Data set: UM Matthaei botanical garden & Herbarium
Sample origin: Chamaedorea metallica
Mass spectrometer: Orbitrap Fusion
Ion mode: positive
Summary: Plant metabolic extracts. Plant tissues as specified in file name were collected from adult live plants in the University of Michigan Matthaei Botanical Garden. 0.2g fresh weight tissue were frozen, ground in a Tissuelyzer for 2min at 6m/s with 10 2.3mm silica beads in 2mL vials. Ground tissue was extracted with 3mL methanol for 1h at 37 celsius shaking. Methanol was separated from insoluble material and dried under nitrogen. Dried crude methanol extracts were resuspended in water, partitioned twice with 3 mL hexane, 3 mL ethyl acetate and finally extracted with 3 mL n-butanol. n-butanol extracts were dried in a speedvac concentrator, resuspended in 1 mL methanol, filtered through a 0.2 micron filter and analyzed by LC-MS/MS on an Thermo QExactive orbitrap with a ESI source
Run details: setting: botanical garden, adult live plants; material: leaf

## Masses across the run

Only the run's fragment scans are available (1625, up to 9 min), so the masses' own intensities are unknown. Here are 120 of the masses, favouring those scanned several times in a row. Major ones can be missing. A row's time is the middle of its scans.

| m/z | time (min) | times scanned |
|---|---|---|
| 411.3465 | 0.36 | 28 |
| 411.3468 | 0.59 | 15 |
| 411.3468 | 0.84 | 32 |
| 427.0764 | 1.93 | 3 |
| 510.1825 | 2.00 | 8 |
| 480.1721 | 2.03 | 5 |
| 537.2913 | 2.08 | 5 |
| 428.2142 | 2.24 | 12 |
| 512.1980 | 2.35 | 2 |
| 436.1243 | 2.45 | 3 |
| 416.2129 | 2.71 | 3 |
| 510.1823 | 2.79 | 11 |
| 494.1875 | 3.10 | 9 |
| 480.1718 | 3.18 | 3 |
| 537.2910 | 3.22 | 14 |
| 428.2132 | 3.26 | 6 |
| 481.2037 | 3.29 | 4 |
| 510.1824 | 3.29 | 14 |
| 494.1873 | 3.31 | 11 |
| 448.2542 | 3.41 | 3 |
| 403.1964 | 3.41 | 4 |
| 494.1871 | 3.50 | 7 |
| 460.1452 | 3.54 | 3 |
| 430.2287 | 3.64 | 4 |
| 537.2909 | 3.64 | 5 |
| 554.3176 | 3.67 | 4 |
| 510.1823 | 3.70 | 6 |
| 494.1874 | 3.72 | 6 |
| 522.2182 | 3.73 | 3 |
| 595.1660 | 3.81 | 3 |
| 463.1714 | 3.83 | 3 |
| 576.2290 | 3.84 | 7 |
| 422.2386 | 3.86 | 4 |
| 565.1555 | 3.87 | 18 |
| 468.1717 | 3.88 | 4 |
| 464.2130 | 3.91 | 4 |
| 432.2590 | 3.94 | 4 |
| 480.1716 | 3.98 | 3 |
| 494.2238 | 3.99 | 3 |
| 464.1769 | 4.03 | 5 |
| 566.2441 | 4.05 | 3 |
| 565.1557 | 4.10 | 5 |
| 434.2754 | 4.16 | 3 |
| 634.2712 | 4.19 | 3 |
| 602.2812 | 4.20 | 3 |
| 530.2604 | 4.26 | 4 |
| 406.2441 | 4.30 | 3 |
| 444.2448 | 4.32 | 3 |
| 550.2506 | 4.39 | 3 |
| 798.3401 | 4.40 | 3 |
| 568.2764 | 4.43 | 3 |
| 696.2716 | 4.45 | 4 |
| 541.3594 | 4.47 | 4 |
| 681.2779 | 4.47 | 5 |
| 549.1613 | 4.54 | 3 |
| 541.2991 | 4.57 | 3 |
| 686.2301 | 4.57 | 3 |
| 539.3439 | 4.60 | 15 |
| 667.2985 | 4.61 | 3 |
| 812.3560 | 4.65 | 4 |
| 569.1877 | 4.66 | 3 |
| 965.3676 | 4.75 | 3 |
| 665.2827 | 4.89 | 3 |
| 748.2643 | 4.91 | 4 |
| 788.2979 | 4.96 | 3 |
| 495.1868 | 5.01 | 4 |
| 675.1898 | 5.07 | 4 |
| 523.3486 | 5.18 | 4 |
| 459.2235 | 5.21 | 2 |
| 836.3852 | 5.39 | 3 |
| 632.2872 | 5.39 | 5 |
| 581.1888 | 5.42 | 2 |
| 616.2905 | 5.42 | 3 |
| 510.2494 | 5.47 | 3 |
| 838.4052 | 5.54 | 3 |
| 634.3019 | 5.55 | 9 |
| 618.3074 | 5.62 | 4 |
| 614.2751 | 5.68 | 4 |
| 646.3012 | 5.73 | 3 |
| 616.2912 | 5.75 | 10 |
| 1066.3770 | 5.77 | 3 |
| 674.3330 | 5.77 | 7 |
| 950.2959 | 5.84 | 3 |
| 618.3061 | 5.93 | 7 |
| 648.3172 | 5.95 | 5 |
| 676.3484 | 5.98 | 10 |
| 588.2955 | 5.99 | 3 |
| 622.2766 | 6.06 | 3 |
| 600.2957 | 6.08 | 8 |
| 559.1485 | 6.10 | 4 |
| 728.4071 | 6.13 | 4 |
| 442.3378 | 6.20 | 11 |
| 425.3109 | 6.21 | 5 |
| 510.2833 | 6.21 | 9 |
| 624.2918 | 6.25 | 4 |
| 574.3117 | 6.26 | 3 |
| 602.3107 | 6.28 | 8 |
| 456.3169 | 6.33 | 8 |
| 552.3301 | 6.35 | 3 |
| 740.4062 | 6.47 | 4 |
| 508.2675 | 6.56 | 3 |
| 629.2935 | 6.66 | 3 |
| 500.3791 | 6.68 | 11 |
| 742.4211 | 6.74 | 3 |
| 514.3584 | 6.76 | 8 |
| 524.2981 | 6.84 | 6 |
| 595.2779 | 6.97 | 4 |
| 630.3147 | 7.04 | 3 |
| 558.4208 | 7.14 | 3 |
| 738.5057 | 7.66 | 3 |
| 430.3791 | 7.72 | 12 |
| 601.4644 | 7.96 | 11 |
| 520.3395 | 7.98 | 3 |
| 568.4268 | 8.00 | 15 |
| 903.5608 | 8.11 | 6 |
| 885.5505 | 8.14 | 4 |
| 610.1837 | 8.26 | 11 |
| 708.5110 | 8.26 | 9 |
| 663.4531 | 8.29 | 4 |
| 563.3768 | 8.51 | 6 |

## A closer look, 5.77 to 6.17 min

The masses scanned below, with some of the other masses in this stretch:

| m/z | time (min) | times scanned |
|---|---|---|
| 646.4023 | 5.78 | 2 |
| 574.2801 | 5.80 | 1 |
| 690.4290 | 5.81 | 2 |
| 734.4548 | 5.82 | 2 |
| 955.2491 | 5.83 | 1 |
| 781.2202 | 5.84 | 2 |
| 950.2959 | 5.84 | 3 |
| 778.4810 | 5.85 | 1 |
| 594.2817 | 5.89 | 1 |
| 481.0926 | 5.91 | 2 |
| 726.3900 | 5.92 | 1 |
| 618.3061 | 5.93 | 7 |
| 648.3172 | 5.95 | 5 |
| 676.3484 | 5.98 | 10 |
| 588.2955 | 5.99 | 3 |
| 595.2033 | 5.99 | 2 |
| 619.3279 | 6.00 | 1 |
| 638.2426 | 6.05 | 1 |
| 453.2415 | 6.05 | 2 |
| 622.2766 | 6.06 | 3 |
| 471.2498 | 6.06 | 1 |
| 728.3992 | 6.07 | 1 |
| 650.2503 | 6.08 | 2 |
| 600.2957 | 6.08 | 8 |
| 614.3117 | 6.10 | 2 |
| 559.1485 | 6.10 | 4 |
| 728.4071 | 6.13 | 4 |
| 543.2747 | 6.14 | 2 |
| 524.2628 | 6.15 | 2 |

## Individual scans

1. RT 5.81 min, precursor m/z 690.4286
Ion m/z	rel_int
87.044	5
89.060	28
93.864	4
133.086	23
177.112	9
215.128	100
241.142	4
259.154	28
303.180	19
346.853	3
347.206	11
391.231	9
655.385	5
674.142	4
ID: C31H64NO15+; most likely C31H60O15 as [M+NH4]+. No structure assigned.
Peak formulas, by exact mass: 347.206: C17H31O7+ | 303.180: C15H27O6+ | 259.154: C13H23O5+ | 215.128: C11H19O4+ | 177.112: C8H17O4+ | 133.086: C6H13O3+ | 89.060: C4H9O2+ | 87.044: C4H7O2+
Chance of each structure for C31H60O15 [M+NH4]+: O=C(O)CCCCCCCC(=O)OCCOCCOCCOCCOCCOCCOCCOCCOCCOCCOCCO (in silico), p=20% | other, p=80%

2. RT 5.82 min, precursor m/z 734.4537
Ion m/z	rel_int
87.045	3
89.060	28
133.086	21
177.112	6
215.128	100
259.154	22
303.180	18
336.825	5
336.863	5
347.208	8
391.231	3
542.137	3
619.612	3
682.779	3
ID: C33H68NO16+; most likely C33H64O16 as [M+NH4]+. No structure assigned.
Peak formulas, by exact mass: 347.208: C17H31O7+ | 303.180: C15H27O6+ | 259.154: C13H23O5+ | 215.128: C11H19O4+ | 177.112: C8H17O4+ | 133.086: C6H13O3+ | 89.060: C4H9O2+

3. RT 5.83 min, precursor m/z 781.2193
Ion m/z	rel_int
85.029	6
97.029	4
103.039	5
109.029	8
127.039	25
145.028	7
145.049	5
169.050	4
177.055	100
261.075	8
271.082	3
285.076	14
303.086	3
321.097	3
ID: Small ions: 109.029 C6H5O2+, 103.039 C4H7O3+, 85.029 C4H5O2+. No confident formula. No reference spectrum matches.

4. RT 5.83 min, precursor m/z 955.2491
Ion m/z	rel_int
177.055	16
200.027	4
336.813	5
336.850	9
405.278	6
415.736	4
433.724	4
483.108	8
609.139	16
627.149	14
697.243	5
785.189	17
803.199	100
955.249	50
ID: Ion formula probably C43H48NaO23+.
Peak formulas, by exact mass: 955.249: precursor | 785.189: C35H38NaO19+ (loss of C8H10O4) | 609.139: C32H26NaO11+ | 177.055: C10H9O3+
Chance of each structure for C43H48O23 [M+Na]+: COc1cc(-c2oc3cc(OC4OC(C)C(O)C(O)C4O)cc(O)c3c(=O)c2OC2OC(COC(=O)C=Cc3ccc(O)c(O)c3)C(O)C(O)C2OC2OC(C)C(O)C(O)C2O)ccc1O, p=14% | COc1cc(O)c2c(=O)c(OC3OC(CO)C(O)C(O)C3OC3OCC(O)(COC(=O)C=Cc4ccc(O)c(OC)c4)C3O)c(-c3ccc(OC4OC(CO)C(O)C(O)C4O)cc3)oc2c1, p=4% | other, p=82%

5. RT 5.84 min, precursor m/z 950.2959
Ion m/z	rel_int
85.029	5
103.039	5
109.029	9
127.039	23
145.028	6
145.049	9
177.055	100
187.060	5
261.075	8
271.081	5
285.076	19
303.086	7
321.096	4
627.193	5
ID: Small ions: 109.029 C6H5O2+, 85.029 C4H5O2+. No confident formula. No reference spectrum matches.

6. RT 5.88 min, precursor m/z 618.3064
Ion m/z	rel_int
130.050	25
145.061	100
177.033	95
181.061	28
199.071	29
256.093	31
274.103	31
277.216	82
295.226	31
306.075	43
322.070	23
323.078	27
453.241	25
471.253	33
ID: C28H48N3O10S+; most likely C28H47N3O10S as [M+H]+. No structure assigned. Likely class: Carboxylic acids and derivatives.
Peak formulas, by exact mass: 471.253: C23H39N2O6S+ (loss of C5H9NO4) | 323.078: C15H15O8+ | 277.216: C18H29O2+ | 274.103: C10H16N3O6+ | 256.093: C10H14N3O5+ | 199.071: C8H11N2O4+ | 181.061: C8H9N2O3+ | 177.033: C5H9N2O3S+ | 145.061: C5H9N2O3+ | 130.050: C5H8NO3+
Chance of each structure for C28H47N3O10S [M+H]+: CCCCCC=CC(C=CCCCCCCCC(=O)O)OOSCC(NC(=O)CCC(N)C(=O)O)C(=O)NCC(=O)O, p=20% | other, p=80%

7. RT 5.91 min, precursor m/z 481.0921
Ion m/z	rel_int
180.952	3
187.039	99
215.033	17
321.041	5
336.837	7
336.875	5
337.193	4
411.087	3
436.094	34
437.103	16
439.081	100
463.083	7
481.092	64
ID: Precursor loses C2H2O to 439.081, CO2 to 437.103. Tentative formulas, best first: C20H21N2O10S+, score 0.11. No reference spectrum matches.

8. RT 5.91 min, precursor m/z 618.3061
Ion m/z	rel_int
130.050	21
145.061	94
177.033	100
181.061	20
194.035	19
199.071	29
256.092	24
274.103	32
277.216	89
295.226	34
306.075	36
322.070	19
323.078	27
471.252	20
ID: C28H48N3O10S+; most likely C28H47N3O10S as [M+H]+. No structure assigned. Likely class: Carboxylic acids and derivatives.
Peak formulas, by exact mass: 323.078: C15H15O8+ | 295.226: C18H31O3+ | 277.216: C18H29O2+ | 274.103: C10H16N3O6+ | 256.092: C10H14N3O5+ | 199.071: C8H11N2O4+ | 181.061: C8H9N2O3+ | 177.033: C5H9N2O3S+ | 145.061: C5H9N2O3+ | 130.050: C5H8NO3+
Chance of each structure for C28H47N3O10S [M+H]+: CCCCCC=CC(C=CCCCCCCCC(=O)O)OOSCC(NC(=O)CCC(N)C(=O)O)C(=O)NCC(=O)O, p=20% | other, p=80%

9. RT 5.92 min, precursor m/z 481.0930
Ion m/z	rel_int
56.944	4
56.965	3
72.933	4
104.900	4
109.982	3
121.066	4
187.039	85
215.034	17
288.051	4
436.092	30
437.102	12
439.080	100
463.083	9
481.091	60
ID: Tentative formulas, best first: C20H21N2O10S+, score 0.16. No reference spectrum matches.

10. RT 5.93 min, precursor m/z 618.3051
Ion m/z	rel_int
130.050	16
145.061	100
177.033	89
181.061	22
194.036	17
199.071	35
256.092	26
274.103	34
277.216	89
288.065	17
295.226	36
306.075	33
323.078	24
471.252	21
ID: C28H48N3O10S+; most likely C28H47N3O10S as [M+H]+. No structure assigned. Likely class: Carboxylic acids and derivatives.
Peak formulas, by exact mass: 306.075: C10H16N3O6S+ | 295.226: C18H31O3+ | 277.216: C18H29O2+ | 199.071: C8H11N2O4+ | 181.061: C8H9N2O3+ | 177.033: C5H9N2O3S+ | 145.061: C5H9N2O3+ | 130.050: C5H8NO3+
Chance of each structure for C28H47N3O10S [M+H]+: CCCCCC=CC(C=CCCCCCCCC(=O)O)OOSCC(NC(=O)CCC(N)C(=O)O)C(=O)NCC(=O)O, p=20% | other, p=80%

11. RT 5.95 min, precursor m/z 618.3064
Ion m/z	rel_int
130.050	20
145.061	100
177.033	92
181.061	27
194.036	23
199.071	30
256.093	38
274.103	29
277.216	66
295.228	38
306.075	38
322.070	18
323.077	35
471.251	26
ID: C28H48N3O10S+; most likely C28H47N3O10S as [M+H]+. No structure assigned. Likely class: Carboxylic acids and derivatives.
Peak formulas, by exact mass: 295.228: C18H31O3+ | 277.216: C18H29O2+ | 256.093: C10H14N3O5+ | 199.071: C8H11N2O4+ | 181.061: C8H9N2O3+ | 145.061: C5H9N2O3+ | 130.050: C5H8NO3+
Chance of each structure for C28H47N3O10S [M+H]+: CCCCCC=CC(C=CCCCCCCCC(=O)O)OOSCC(NC(=O)CCC(N)C(=O)O)C(=O)NCC(=O)O, p=20% | other, p=80%

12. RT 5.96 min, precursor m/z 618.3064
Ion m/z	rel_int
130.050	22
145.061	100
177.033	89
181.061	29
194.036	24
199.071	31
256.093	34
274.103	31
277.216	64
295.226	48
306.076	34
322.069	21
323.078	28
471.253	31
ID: C28H48N3O10S+; most likely C28H47N3O10S as [M+H]+. No structure assigned. Likely class: Carboxylic acids and derivatives.
Peak formulas, by exact mass: 471.253: C23H39N2O6S+ (loss of C5H9NO4) | 295.226: C18H31O3+ | 277.216: C18H29O2+ | 274.103: C10H16N3O6+ | 256.093: C10H14N3O5+ | 199.071: C8H11N2O4+ | 181.061: C8H9N2O3+ | 177.033: C5H9N2O3S+ | 145.061: C5H9N2O3+ | 130.050: C5H8NO3+
Chance of each structure for C28H47N3O10S [M+H]+: CCCCCC=CC(C=CCCCCCCCC(=O)O)OOSCC(NC(=O)CCC(N)C(=O)O)C(=O)NCC(=O)O, p=20% | other, p=80%

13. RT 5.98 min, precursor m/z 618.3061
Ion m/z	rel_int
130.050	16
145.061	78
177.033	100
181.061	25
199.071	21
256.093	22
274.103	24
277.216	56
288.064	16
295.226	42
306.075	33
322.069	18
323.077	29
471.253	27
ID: C28H48N3O10S+; most likely C28H47N3O10S as [M+H]+. No structure assigned. Likely class: Carboxylic acids and derivatives.
Peak formulas, by exact mass: 471.253: C23H39N2O6S+ (loss of C5H9NO4) | 306.075: C10H16N3O6S+ | 295.226: C18H31O3+ | 288.064: C10H14N3O5S+ | 277.216: C18H29O2+ | 274.103: C10H16N3O6+ | 256.093: C10H14N3O5+ | 199.071: C8H11N2O4+ | 181.061: C8H9N2O3+ | 177.033: C5H9N2O3S+ | 145.061: C5H9N2O3+ | 130.050: C5H8NO3+
Chance of each structure for C28H47N3O10S [M+H]+: CCCCCC=CC(C=CCCCCCCCC(=O)O)OOSCC(NC(=O)CCC(N)C(=O)O)C(=O)NCC(=O)O, p=19% | other, p=81%

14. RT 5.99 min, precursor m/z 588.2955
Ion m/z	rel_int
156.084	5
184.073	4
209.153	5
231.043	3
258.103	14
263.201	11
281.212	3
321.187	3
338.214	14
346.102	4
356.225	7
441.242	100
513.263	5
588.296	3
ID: Tentative formulas, best first: C30H47NNaO7S+, score 0.11. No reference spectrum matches.

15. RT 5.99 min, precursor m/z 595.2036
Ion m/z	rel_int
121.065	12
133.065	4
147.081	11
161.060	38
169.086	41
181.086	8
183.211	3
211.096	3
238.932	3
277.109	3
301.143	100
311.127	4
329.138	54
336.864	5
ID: Ion formula probably C28H35O14+.
Peak formulas, by exact mass: 329.138: C19H21O5+ | 301.143: C18H21O4+ | 181.086: C10H13O3+ | 169.086: C9H13O3+ | 161.060: C10H9O2+ | 147.081: C10H11O+ | 133.065: C9H9O+ | 121.065: C8H9O+

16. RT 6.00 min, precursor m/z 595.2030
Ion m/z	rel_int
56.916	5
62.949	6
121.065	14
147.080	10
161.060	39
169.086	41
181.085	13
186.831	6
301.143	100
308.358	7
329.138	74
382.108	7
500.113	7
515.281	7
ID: Ion formula probably C28H35O14+.
Peak formulas, by exact mass: 329.138: C19H21O5+ | 301.143: C18H21O4+ | 181.085: C10H13O3+ | 169.086: C9H13O3+ | 161.060: C10H9O2+ | 147.080: C10H11O+ | 121.065: C8H9O+

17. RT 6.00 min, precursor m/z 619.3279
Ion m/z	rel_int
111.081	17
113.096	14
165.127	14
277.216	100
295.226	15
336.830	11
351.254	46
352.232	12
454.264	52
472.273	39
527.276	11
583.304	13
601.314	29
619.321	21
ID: Ion formula probably C28H52NaO13+. Another ion of the same compound would help confirm this.
Peak formulas, by exact mass: 351.254: C21H35O4+ | 165.127: C11H17O+ | 113.096: C7H13O+ | 111.081: C7H11O+

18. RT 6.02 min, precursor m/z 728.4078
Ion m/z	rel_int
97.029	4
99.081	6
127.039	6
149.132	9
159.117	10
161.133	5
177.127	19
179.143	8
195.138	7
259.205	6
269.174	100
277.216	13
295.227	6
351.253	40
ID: Tentative formulas, best first: C33H62NO16+, score 0.58. The first would be C33H58O16 as [M+NH4]+. Under C33H62NO16+: assigned ions: 351.253 C21H35O4+, 295.227 C18H31O3+, 277.216 C18H29O2+, 269.174 C15H25O4+, 259.205 C18H27O+, 195.138 C12H19O2+, 179.143 C12H19O+, 177.127 C12H17O+, 161.133 C12H17+, 159.117 C12H15+, 149.132 C11H17+, 99.081 C6H11O+, 97.029 C5H5O2+. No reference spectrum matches.

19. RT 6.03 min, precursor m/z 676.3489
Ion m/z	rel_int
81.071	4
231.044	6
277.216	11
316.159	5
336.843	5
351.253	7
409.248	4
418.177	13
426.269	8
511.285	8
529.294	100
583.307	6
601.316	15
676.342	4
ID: Precursor loses C2H5NO2 to 601.316. Tentative formulas, best first: C39H50NO9+, score 0.25. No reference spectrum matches.

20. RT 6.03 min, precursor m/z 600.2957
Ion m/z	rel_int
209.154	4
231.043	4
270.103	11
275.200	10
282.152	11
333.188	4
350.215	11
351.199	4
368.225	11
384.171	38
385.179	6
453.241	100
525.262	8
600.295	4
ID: C28H46N3O9S+; most likely C28H45N3O9S as [M+H]+. No structure assigned. Likely class: Carboxylic acids and derivatives. Another ion of the same compound would help confirm this.
Peak formulas, by exact mass: 600.295: precursor | 525.262: C26H41N2O7S+ (loss of C2H5NO2) | 385.179: C18H29N2O5S+ | 384.171: C15H30NO8S+ | 368.225: C20H34NO3S+ | 350.215: C20H32NO2S+ | 282.152: C15H24NO2S+ | 275.200: C18H27O2+ | 270.103: C18H12N3+

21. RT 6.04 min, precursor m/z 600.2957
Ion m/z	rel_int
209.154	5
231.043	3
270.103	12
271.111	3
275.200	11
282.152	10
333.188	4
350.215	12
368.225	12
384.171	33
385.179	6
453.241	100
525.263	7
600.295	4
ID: C28H46N3O9S+; most likely C28H45N3O9S as [M+H]+. No structure assigned. Likely class: Carboxylic acids and derivatives. Another ion of the same compound would help confirm this.
Peak formulas, by exact mass: 600.295: precursor | 525.263: C26H41N2O7S+ (loss of C2H5NO2) | 385.179: C18H29N2O5S+ | 384.171: C15H30NO8S+ | 368.225: C20H34NO3S+ | 350.215: C20H32NO2S+ | 282.152: C15H24NO2S+ | 275.200: C18H27O2+ | 270.103: C18H12N3+ | 209.154: C13H21O2+

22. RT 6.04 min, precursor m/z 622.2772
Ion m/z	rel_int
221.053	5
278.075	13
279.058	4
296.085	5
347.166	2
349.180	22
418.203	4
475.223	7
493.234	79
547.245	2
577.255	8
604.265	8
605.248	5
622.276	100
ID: Appears at about the same time as scan 20, and the two masses fit one molecule, C28H45N3O9S, as [M+H]+ there and [M+Na]+ here. That would make the ion C28H45N3NaO9S+.
Peak formulas, by exact mass: 622.276: precursor | 605.248: C28H42N2NaO9S+ (loss of NH3) | 604.265: C28H43N3NaO8S+ (loss of H2O) | 577.255: C27H42N2NaO8S+ (loss of CH3NO) | 493.234: C23H38N2NaO6S+ (loss of C5H7NO3) | 221.053: C8H10N2NaO4+

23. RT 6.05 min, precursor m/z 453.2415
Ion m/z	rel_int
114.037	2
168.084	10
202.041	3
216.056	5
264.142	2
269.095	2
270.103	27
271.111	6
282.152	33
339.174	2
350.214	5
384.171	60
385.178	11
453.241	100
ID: Ion formula probably C26H33N2O5+. This scan alone may not settle the call.
Peak formulas, by exact mass: 453.241: precursor | 385.178: C21H25N2O5+ (loss of C5H8) | 350.214: C23H28NO2+ (loss of C3H5NO3)

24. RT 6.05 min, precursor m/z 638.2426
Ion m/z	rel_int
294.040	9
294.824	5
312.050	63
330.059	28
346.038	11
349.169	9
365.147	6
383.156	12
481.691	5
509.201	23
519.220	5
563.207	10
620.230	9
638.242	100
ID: Precursor loses C5H7NO3 to 509.201. Tentative formulas, best first: C23H45NO17P+, score 0.67. The first would be C23H44NO17P as [M+H]+. Under C23H45NO17P+: fragments: 620.230 C23H43NO16P+, 519.220 C20H40O13P+, 509.201 C18H38O14P+, 383.156 C15H27O11+, 365.147 C15H25O10+, 346.038 C5H17NO14P+, 330.059 C9H17NO10P+. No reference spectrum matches.

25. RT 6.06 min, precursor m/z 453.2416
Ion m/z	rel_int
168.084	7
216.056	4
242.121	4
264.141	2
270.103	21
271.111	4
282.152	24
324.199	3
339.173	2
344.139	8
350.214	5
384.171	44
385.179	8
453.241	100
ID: Precursor loses C5H8 to 385.179. Tentative formulas, best first: C23H37N2O5S+, score 0.58. The first would be C23H36N2O5S as [M+H]+. Under C23H37N2O5S+: peaks explained: 385.179 C18H29N2O5S+, 350.214 C20H32NO2S+, 339.173 C17H27N2O3S+, 324.199 C18H30NO2S+, 282.152 C15H24NO2S+, 271.111 C12H19N2O3S+, 264.141 C15H22NOS+, 242.121 C12H20NO2S+, 168.084 C9H14NS+. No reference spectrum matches.

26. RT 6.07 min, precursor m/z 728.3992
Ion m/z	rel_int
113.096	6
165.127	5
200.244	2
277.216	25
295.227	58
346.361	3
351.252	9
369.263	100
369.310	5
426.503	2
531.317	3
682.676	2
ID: Small ions: 113.096 C7H13O+. Tentative formulas, best first: C40H58NO11+, score 0.22. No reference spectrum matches.

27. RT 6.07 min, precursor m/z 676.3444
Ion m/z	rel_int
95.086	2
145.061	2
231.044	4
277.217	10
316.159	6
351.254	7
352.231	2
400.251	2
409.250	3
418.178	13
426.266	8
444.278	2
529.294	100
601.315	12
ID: Ion formula probably C32H52NO14+. What was isolated is the M+2 isotope of that ion.

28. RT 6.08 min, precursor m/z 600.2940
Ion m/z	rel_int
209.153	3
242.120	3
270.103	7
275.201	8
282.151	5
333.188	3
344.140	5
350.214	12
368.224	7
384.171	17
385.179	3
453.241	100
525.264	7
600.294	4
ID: C28H46N3O9S+; most likely C28H45N3O9S as [M+H]+. No structure assigned. Likely class: Carboxylic acids and derivatives. Another ion of the same compound would help confirm this.
Peak formulas, by exact mass: 600.294: precursor | 525.264: C26H41N2O7S+ (loss of C2H5NO2) | 384.171: C15H30NO8S+ | 350.214: C20H32NO2S+ | 344.140: C12H26NO8S+ | 282.151: C15H24NO2S+ | 275.201: C18H27O2+ | 270.103: C18H12N3+

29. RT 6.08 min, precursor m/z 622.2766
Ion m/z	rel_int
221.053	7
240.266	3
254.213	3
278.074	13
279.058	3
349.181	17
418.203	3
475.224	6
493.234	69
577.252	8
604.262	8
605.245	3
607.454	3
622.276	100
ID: Appears at about the same time as scan 20, and the two masses fit one molecule, C28H45N3O9S, as [M+H]+ there and [M+Na]+ here. So this ion is probably C28H45N3NaO9S+.
Peak formulas, by exact mass: 622.276: precursor | 493.234: C23H38N2NaO6S+ (loss of C5H7NO3) | 475.224: C23H36N2NaO5S+ (loss of C5H9NO4) | 221.053: C8H10N2NaO4+

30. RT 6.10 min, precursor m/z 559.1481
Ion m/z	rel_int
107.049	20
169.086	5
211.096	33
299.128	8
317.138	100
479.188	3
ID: C24H31O13S+; most likely C24H30O13S as [M+H]+. No structure assigned.
Peak formulas, by exact mass: 299.128: C18H19O4+ | 211.096: C11H15O4+ | 169.086: C9H13O3+ | 107.049: C7H7O+

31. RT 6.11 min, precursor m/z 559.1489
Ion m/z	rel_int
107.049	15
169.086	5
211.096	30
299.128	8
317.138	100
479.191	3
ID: C24H31O13S+; most likely C24H30O13S as [M+H]+. No structure assigned.
Peak formulas, by exact mass: 299.128: C18H19O4+ | 211.096: C11H15O4+ | 169.086: C9H13O3+ | 107.049: C7H7O+

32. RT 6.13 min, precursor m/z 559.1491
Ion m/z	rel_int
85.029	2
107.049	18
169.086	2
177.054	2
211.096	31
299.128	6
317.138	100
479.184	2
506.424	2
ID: C24H31O13S+; most likely C24H30O13S as [M+H]+. No structure assigned.
Peak formulas, by exact mass: 317.138: C18H21O5+ | 299.128: C18H19O4+ | 211.096: C11H15O4+ | 107.049: C7H7O+

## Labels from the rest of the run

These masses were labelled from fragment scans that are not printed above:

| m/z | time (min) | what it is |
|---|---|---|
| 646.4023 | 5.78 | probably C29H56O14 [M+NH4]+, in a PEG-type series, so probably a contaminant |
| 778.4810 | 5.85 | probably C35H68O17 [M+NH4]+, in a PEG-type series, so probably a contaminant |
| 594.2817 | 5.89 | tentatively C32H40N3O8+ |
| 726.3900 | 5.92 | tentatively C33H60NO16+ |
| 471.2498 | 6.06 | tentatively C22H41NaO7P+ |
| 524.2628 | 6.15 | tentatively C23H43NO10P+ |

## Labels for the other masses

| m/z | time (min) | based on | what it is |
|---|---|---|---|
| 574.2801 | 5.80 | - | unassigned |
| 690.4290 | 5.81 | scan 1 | probably C31H60O15 [M+NH4]+, in a PEG-type series, so probably a contaminant |
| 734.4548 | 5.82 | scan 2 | probably C33H64O16 [M+NH4]+, in a PEG-type series, so probably a contaminant |
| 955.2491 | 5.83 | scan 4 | tentatively C43H48NaO23+ |
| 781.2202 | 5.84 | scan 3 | unassigned |
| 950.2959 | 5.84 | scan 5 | unassigned |
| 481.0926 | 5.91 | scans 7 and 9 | unassigned |
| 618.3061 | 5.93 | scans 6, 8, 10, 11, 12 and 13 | probably C28H47N3O10S [M+H]+ |
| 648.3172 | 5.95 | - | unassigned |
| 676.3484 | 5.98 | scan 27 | perhaps an isotope peak of C32H52NO14+ |
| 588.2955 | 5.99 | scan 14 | unassigned |
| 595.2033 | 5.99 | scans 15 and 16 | tentatively C28H35O14+ |
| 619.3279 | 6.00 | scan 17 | tentatively C28H52NaO13+ |
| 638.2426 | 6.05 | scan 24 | unassigned |
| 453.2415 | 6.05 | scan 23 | tentatively C26H33N2O5+ |
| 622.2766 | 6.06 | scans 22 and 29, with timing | probably [M+Na]+ of the molecule that gives 600.2957 (C28H45N3O9S) |
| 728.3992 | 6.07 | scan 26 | unassigned |
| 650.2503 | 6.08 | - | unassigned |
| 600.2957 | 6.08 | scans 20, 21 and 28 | probably C28H45N3O9S [M+H]+ |
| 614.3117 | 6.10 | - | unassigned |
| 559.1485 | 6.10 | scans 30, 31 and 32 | probably C24H30O13S [M+H]+ |
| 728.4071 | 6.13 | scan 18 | unassigned |
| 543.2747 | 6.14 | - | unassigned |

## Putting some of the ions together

- At 6.08 min, 2 masses probably come from one molecule, C28H45N3O9S: 600.2957 [M+H]+ and 622.2766 [M+Na]+.